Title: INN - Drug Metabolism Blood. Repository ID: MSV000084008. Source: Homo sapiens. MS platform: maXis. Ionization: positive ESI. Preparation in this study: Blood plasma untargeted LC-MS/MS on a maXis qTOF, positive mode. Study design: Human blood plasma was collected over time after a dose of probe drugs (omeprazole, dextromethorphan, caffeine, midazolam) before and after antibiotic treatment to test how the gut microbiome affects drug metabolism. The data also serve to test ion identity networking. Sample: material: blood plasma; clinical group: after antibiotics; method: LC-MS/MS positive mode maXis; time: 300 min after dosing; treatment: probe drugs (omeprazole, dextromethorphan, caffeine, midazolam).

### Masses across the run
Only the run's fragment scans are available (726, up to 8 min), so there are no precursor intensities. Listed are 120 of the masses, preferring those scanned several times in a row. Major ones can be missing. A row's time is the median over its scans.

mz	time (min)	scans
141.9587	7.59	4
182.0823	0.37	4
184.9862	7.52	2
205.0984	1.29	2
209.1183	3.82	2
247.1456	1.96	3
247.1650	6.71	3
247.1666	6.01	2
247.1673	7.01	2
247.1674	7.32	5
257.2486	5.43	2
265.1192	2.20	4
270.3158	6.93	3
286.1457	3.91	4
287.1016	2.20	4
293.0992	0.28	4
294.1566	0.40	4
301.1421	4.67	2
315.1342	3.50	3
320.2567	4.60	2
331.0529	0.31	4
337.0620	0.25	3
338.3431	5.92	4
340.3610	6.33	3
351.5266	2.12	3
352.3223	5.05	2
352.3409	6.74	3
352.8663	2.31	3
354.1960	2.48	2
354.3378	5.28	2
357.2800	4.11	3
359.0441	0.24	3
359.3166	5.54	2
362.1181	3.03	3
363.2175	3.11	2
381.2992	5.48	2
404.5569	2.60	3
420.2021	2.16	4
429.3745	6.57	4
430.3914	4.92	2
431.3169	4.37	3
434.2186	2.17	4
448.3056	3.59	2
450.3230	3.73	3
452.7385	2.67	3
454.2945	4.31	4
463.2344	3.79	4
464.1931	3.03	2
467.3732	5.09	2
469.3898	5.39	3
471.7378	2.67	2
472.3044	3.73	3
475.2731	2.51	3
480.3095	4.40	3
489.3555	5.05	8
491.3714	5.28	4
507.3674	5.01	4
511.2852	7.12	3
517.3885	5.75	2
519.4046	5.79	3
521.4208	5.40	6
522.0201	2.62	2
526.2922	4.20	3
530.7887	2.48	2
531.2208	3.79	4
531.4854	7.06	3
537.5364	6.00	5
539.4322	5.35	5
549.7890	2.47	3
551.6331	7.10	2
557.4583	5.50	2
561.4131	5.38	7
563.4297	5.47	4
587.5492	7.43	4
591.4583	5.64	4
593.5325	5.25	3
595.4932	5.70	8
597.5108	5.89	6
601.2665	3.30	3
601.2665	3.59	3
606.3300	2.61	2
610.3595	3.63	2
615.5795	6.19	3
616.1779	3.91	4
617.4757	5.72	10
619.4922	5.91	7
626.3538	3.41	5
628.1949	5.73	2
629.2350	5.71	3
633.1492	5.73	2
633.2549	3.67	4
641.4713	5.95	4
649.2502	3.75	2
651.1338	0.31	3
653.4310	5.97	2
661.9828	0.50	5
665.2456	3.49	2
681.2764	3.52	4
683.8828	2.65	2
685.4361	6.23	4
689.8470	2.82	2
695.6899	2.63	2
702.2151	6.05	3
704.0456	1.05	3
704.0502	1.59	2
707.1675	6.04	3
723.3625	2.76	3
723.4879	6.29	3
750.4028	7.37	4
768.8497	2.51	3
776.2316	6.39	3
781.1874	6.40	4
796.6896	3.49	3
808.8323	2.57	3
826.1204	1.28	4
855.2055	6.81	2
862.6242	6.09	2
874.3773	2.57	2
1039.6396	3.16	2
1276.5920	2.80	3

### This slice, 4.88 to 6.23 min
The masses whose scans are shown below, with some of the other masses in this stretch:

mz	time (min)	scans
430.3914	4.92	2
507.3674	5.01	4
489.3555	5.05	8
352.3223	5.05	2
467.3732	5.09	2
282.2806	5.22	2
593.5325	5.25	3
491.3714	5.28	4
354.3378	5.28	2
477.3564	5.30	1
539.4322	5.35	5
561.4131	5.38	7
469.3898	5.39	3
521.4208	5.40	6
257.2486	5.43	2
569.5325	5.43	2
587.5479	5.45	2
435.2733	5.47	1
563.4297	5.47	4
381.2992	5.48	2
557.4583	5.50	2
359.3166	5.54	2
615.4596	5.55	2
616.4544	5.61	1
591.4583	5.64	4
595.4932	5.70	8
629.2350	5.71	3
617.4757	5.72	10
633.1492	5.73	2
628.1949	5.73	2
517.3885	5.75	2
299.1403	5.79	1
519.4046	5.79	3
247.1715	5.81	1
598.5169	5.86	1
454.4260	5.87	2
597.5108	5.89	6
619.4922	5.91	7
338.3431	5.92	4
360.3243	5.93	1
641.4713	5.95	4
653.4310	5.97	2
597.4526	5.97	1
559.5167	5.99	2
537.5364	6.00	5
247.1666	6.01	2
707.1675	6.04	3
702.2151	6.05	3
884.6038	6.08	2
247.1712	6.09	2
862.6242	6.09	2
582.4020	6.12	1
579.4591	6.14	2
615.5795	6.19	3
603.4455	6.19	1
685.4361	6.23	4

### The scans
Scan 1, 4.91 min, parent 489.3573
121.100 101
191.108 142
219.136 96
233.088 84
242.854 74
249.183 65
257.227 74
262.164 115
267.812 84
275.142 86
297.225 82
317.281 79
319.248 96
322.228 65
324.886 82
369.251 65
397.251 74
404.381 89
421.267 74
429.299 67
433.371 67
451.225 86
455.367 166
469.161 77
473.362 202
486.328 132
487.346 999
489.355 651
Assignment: Composition C30H49O5+; not identified further. A better scan would help confirm this.

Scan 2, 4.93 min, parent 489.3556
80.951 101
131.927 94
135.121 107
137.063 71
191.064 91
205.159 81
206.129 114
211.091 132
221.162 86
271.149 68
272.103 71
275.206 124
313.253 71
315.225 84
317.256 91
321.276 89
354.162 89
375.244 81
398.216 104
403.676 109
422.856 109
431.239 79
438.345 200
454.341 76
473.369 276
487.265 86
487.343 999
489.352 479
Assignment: Composition C30H49O5+; not identified further. A better scan would help confirm this.

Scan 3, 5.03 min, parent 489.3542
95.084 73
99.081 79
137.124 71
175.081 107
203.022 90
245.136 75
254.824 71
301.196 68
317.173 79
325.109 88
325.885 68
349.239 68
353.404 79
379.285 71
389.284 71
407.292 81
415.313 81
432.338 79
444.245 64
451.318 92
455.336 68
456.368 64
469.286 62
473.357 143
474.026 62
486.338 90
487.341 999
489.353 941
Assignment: Composition C30H49O5+; not identified further. A better scan would help confirm this.

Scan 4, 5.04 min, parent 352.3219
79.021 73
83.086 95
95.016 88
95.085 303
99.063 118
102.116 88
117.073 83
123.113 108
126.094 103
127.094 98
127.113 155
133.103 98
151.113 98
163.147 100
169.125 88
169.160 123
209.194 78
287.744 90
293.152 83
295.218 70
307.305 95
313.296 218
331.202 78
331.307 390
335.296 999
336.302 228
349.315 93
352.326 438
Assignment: Ion formula probably C22H42NO2+. Confidence 0.55.
Annotated peaks: m/z 335.296 C22H39O2+ (NH3 lost); m/z 169.160 C11H21O+; m/z 163.147 C12H19+; m/z 151.113 C10H15O+; m/z 133.103 C10H13+; m/z 127.113 C8H15O+; m/z 95.085 C7H11+; m/z 83.086 C6H11+

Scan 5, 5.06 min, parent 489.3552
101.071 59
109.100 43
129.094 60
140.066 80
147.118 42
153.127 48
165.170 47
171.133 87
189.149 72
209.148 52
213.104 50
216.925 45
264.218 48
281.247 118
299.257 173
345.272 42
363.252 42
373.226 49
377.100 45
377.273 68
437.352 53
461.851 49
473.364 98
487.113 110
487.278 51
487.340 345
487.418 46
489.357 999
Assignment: Composition C30H49O5+; not identified further. A better scan would help confirm this.

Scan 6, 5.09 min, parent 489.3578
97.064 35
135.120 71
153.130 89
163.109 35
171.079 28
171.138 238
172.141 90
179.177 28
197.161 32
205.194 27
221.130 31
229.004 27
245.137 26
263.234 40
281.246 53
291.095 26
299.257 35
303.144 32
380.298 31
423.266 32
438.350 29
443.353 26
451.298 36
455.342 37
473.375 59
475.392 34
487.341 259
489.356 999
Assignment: Ion formula probably C28H50NaO5+. Another ion of the same compound would help confirm this.

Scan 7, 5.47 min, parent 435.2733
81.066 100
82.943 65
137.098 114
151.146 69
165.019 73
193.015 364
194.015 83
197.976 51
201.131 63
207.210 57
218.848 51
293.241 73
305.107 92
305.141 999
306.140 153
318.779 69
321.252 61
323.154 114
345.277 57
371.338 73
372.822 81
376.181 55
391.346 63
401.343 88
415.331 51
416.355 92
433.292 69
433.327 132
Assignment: Ion formula probably C25H39O6+. Confidence 0.58.
Annotated peaks: m/z 345.277 C23H37O2+ (C2H2O4 lost); m/z 305.141 C17H21O5+; m/z 207.210 C15H27+; m/z 193.015 C9H5O5+; m/z 165.019 C8H5O4+; m/z 137.098 C9H13O+
Possible structures for C25H38O6 [M+H]+ (probability): CCCCOC(=O)c1ccc(C(=O)OCCCC)c(C(=O)OCC(CC)CCCC)c1, p=0.15; 2,4-Di-(2-ethylhexyl) trimellitate, CCCCC(CC)COC(=O)c1ccc(C(=O)O)c(C(=O)OCC(CC)CCCC)c1, p=0.12; 2,5-bis(2-ethylhexoxycarbonyl)benzoic acid, CCCCC(CC)COC(=O)c1ccc(C(=O)OCC(CC)CCCC)c(C(=O)O)c1, p=0.08; 3,4-bis(2-ethylhexoxycarbonyl)benzoic acid, CCCCC(CC)COC(=O)c1ccc(C(=O)O)cc1C(=O)OCC(CC)CCCC, p=0.07; 3,4-bis(octan-3-yloxycarbonyl)benzoic acid, CCCCCC(CC)OC(=O)c1ccc(C(=O)O)cc1C(=O)OC(CC)CCCCC, p=0.04; none of these, p=0.54

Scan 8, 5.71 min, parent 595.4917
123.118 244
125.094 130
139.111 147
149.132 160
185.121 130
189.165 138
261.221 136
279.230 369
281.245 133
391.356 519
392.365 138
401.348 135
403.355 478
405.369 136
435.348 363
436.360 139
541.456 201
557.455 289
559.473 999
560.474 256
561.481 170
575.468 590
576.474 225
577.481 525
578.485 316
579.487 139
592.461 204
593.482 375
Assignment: Ion formula probably C36H67O6+. Confidence 0.76.
Annotated peaks: m/z 577.481 C36H65O5+ (H2O lost); m/z 559.473 C36H63O4+ (2 H2O lost); m/z 435.348 C27H47O4+; m/z 405.369 C27H49O2+; m/z 403.355 C27H47O2+; m/z 391.356 C26H47O2+; m/z 281.245 C18H33O2+; m/z 279.230 C18H31O2+; m/z 261.221 C18H29O+; m/z 189.165 C14H21+; m/z 149.132 C11H17+; m/z 139.111 C9H15O+; m/z 123.118 C9H15+

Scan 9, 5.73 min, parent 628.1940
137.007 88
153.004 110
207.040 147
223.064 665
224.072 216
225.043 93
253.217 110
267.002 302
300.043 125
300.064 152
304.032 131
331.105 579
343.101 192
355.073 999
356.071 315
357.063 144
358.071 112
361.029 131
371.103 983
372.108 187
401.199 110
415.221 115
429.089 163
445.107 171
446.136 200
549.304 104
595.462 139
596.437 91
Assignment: Ion formula probably C27H34NO16+. A better scan would help confirm this. Confidence 0.70.
Annotated peaks: m/z 429.089 C14H21O15+; m/z 356.071 C7H18NO15+; m/z 343.101 C15H19O9+; m/z 331.105 C14H19O9+; m/z 304.032 C10H10NO10+; m/z 300.064 C19H10NO3+; m/z 224.072 C14H10NO2+; m/z 137.007 C3H5O6+

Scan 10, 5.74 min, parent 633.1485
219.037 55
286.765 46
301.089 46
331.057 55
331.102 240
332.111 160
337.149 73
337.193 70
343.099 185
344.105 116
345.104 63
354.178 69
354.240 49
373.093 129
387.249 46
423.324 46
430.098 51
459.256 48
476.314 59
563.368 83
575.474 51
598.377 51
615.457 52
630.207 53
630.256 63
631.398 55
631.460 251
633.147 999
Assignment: Ion formula probably C27H30NaO16+. Another ion of the same compound would help confirm this. Confidence 0.65.
Annotated peaks: m/z 633.147 precursor; m/z 345.104 C11H21O12+

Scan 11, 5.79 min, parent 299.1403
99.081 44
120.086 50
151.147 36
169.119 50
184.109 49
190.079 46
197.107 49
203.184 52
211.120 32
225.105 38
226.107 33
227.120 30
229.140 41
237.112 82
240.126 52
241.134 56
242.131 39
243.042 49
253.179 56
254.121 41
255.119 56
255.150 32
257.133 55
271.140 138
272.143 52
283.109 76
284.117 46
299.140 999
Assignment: Ion formula probably C17H19N2O3+. A better scan would help confirm this.

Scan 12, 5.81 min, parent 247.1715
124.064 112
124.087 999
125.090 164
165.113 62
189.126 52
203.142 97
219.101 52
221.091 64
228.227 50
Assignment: Ion formula probably C16H23O2+. A better scan would help confirm this. Confidence 0.83.
Annotated peaks: m/z 203.142 C14H19O+ (C2H4O lost); m/z 189.126 C13H17O+ (C3H6O lost)

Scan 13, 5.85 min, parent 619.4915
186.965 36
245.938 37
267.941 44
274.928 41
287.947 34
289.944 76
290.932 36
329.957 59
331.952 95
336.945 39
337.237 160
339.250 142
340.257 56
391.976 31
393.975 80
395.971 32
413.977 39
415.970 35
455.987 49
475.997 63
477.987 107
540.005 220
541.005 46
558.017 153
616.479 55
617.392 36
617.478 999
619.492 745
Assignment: Ion formula probably C36H68NaO6+. Another ion of the same compound would help confirm this.

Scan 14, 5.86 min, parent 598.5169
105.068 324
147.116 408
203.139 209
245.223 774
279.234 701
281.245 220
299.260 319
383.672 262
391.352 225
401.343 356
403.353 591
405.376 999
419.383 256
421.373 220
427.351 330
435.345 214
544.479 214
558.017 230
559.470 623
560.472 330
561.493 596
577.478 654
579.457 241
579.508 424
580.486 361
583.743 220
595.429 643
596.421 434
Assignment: Ion formula probably C36H69O6+. The selected precursor is its M+1 isotope peak.

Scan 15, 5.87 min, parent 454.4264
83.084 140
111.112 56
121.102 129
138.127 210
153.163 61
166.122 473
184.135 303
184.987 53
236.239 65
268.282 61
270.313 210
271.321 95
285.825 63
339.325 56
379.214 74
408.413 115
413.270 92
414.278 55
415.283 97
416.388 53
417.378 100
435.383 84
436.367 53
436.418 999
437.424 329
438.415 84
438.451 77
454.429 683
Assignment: Composition C28H56NO3+; not identified further. A better scan would help confirm this. Confidence 0.92.
Annotated peaks: m/z 454.429 precursor; m/z 436.418 C28H54NO2+ (H2O lost); m/z 339.325 C22H43O2+; m/z 270.313 C18H40N+; m/z 236.239 C16H30N+; m/z 184.135 C10H18NO2+; m/z 166.122 C10H16NO+; m/z 153.163 C11H21+; m/z 138.127 C9H16N+; m/z 121.102 C9H13+; m/z 83.084 C6H11+

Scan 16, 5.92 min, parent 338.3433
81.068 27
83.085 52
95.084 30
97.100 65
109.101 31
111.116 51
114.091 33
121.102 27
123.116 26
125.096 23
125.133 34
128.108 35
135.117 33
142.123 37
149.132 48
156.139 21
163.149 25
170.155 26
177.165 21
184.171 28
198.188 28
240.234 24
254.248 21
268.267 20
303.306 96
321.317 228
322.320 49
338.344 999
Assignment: [M+H]+ of FA 22:1 amide, C22H43NO; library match, given at the level the spectrum supports. The chain is known only by its carbons and double bonds.
Annotated peaks: m/z 338.344 precursor; m/z 321.317 C22H41O+ (NH3 lost); m/z 303.306 C22H39+ (H2O + NH3 lost); m/z 254.248 C16H32NO+ (C6H12 lost); m/z 240.234 C15H30NO+ (C7H14 lost); m/z 198.188 C12H24NO+; m/z 184.171 C11H22NO+; m/z 177.165 C13H21+; m/z 170.155 C10H20NO+; m/z 163.149 C12H19+; m/z 156.139 C9H18NO+; m/z 149.132 C11H17+; m/z 142.123 C8H16NO+; m/z 135.117 C10H15+; m/z 128.108 C7H14NO+; m/z 125.133 C9H17+; m/z 125.096 C8H13O+; m/z 123.116 C9H15+; m/z 121.102 C9H13+; m/z 114.091 C6H12NO+; m/z 111.116 C8H15+; m/z 109.101 C8H13+; m/z 97.100 C7H13+; m/z 95.084 C7H11+; m/z 83.085 C6H11+; m/z 81.068 C6H9+

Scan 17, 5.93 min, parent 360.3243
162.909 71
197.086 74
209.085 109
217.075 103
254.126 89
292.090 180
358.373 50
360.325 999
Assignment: Comes out with scan 16, and together they fit one molecule, C22H43NO, as [M+H]+ there and [M+Na]+ here. That would make the ion C22H43NNaO+.

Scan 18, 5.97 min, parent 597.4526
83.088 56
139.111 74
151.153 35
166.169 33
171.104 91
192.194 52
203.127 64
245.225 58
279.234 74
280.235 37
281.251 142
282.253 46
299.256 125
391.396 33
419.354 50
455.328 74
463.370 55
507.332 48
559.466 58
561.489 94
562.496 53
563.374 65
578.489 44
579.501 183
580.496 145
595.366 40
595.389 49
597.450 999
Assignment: Unknown.

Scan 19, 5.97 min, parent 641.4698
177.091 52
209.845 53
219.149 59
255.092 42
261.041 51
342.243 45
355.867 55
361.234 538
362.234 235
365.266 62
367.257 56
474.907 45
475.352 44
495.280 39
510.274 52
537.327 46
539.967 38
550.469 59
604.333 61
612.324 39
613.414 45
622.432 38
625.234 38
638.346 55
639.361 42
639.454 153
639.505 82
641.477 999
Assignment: Ion formula probably C40H65O6+. A better scan would help confirm this.

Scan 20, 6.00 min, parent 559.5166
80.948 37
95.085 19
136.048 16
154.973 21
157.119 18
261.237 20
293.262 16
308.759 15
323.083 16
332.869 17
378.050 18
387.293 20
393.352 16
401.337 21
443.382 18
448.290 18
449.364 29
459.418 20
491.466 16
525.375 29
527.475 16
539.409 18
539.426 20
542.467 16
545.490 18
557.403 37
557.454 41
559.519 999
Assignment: Ion formula probably C34H68N2NaO2+. Another ion of the same compound would help confirm this.

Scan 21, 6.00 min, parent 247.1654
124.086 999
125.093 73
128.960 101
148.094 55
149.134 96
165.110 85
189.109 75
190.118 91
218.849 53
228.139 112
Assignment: Ion formula probably C12H19N6+. A better scan would help confirm this. Confidence 0.90.
Annotated peaks: m/z 124.086 C6H10N3+

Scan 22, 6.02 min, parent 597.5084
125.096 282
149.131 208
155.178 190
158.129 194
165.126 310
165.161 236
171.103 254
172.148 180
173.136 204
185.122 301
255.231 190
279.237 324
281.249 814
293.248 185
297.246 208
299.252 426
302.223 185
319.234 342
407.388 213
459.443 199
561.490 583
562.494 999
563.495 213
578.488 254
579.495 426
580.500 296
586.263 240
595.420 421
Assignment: Ion formula probably C36H69O6+. Confidence 0.66.
Annotated peaks: m/z 579.495 C36H67O5+ (H2O lost); m/z 561.490 C36H65O4+ (2 H2O lost); m/z 459.443 C28H59O4+; m/z 407.388 C27H51O2+; m/z 297.246 C18H33O3+; m/z 293.248 C19H33O2+; m/z 281.249 C18H33O2+; m/z 255.231 C16H31O2+; m/z 171.103 C9H15O3+; m/z 165.126 C11H17O+; m/z 155.178 C11H23+; m/z 149.131 C11H17+; m/z 125.096 C8H13O+

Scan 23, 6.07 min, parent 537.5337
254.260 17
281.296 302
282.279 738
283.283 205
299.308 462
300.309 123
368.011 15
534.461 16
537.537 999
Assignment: [M+H]+ of C34H68N2O2; a weak lead is N-[2-(hexadecanoylamino)ethyl]hexadecanamide, CCCCCCCCCCCCCCCC(=O)NCCNC(=O)CCCCCCCCCCCCCCC or something close to it. Confidence 0.66.
Annotated peaks: m/z 537.537 precursor; m/z 299.308 C18H39N2O+; m/z 282.279 C18H36NO+; m/z 281.296 C18H37N2+

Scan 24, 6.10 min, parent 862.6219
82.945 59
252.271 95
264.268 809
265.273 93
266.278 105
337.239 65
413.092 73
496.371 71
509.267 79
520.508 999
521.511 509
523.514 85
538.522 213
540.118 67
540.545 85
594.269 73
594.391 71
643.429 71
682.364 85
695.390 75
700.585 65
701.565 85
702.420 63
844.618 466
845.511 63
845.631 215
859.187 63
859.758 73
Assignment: Probably Hex2Cer 34:1;O2, C46H87NO13, as [M+H]+. Confidence 0.84.
Annotated peaks: m/z 844.618 C46H86NO12+ (H2O lost); m/z 700.585 C44H78NO5+; m/z 643.429 C31H63O13+; m/z 594.391 C29H56NO11+; m/z 540.545 C38H70N+; m/z 538.522 C34H68NO3+; m/z 520.508 C34H66NO2+; m/z 337.239 C20H33O4+; m/z 264.268 C18H34N+; m/z 252.271 C17H34N+

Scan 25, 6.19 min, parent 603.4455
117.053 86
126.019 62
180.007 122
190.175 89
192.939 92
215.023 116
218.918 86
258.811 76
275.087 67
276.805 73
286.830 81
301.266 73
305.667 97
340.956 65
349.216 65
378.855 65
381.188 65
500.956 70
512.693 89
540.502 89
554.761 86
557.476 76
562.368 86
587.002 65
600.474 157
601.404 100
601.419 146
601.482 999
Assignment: By mass alone: 126.019 C5H4NO3+, 117.053 C5H9O3+.

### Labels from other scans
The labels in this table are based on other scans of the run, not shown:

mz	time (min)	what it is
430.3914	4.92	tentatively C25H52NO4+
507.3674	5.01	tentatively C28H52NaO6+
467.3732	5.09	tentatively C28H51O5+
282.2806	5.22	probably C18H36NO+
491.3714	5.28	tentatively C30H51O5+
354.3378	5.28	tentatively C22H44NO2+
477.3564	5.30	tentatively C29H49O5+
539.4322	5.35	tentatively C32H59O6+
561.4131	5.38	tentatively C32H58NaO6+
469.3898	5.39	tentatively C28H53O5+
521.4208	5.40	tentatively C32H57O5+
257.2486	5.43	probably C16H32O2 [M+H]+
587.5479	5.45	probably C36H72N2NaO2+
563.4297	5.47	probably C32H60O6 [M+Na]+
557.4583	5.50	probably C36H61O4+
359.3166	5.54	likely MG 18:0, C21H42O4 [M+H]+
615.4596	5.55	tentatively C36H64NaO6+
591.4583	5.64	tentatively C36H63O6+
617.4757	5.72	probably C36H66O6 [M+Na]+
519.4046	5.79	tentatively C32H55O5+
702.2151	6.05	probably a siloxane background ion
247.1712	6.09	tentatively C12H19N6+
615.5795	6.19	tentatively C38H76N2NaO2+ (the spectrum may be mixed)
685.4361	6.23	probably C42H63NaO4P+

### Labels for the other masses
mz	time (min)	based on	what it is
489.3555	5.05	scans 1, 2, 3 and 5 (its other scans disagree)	probably C30H49O5+
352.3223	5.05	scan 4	tentatively C22H42NO2+
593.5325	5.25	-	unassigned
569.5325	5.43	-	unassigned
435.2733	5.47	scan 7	tentatively C25H39O6+
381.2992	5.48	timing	probably [M+Na]+ of the molecule that gives 359.3166 (likely MG 18:0)
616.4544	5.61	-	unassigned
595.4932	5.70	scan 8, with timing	probably [M+H]+ of the molecule that gives 617.4757 (C36H66O6)
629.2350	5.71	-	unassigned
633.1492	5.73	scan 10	tentatively C27H30NaO16+
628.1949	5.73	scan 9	tentatively C27H34NO16+
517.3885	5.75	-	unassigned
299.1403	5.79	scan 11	tentatively C17H19N2O3+
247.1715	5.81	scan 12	tentatively C16H23O2+
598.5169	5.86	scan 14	perhaps an isotope peak of C36H69O6+
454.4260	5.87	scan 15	probably C28H56NO3+
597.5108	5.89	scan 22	tentatively C36H69O6+
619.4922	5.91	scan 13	tentatively C36H68NaO6+
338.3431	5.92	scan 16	putatively FA 22:1 amide, C22H43NO [M+H]+, usually a lab contaminant
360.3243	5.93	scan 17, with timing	probably [M+Na]+ of the molecule that gives 338.3431 (putatively FA 22:1 amide), usually a lab contaminant
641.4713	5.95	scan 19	tentatively C40H65O6+
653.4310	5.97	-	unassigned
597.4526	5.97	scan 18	unassigned
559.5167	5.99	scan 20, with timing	probably [M+Na]+ of the molecule that gives 537.5364 (tentatively N-[2-(hexadecanoylamino)ethyl]hexadecanamide or an isomer), usually a lab contaminant
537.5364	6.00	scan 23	tentatively N-[2-(hexadecanoylamino)ethyl]hexadecanamide or an isomer, C34H68N2O2 [M+H]+, usually a lab contaminant
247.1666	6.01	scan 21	tentatively C12H19N6+
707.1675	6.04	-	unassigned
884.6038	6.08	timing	probably [M+Na]+ of the molecule that gives 862.6242 (likely Hex2Cer 34:1;O2)
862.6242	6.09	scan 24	likely Hex2Cer 34:1;O2, C46H87NO13 [M+H]+
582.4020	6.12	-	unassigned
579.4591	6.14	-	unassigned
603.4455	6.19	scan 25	unassigned

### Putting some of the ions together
- At 5.54 min, 2 masses probably come from one molecule, likely MG 18:0 (C21H42O4): 359.3166 [M+H]+ and 381.2992 [M+Na]+.
- At 5.72 min, 2 masses probably come from one molecule, C36H66O6: 617.4757 [M+Na]+ and 595.4932 [M+H]+.
- At 5.92 min, 2 masses probably come from one molecule, putatively FA 22:1 amide (C22H43NO), usually a lab contaminant: 338.3431 [M+H]+ and 360.3243 [M+Na]+.
- At 6.00 min, 2 masses probably come from one molecule, tentatively N-[2-(hexadecanoylamino)ethyl]hexadecanamide or an isomer (C34H68N2O2), usually a lab contaminant: 537.5364 [M+H]+ and 559.5167 [M+Na]+.
- At 6.09 min, 2 masses probably come from one molecule, likely Hex2Cer 34:1;O2 (C46H87NO13): 862.6242 [M+H]+ and 884.6038 [M+Na]+.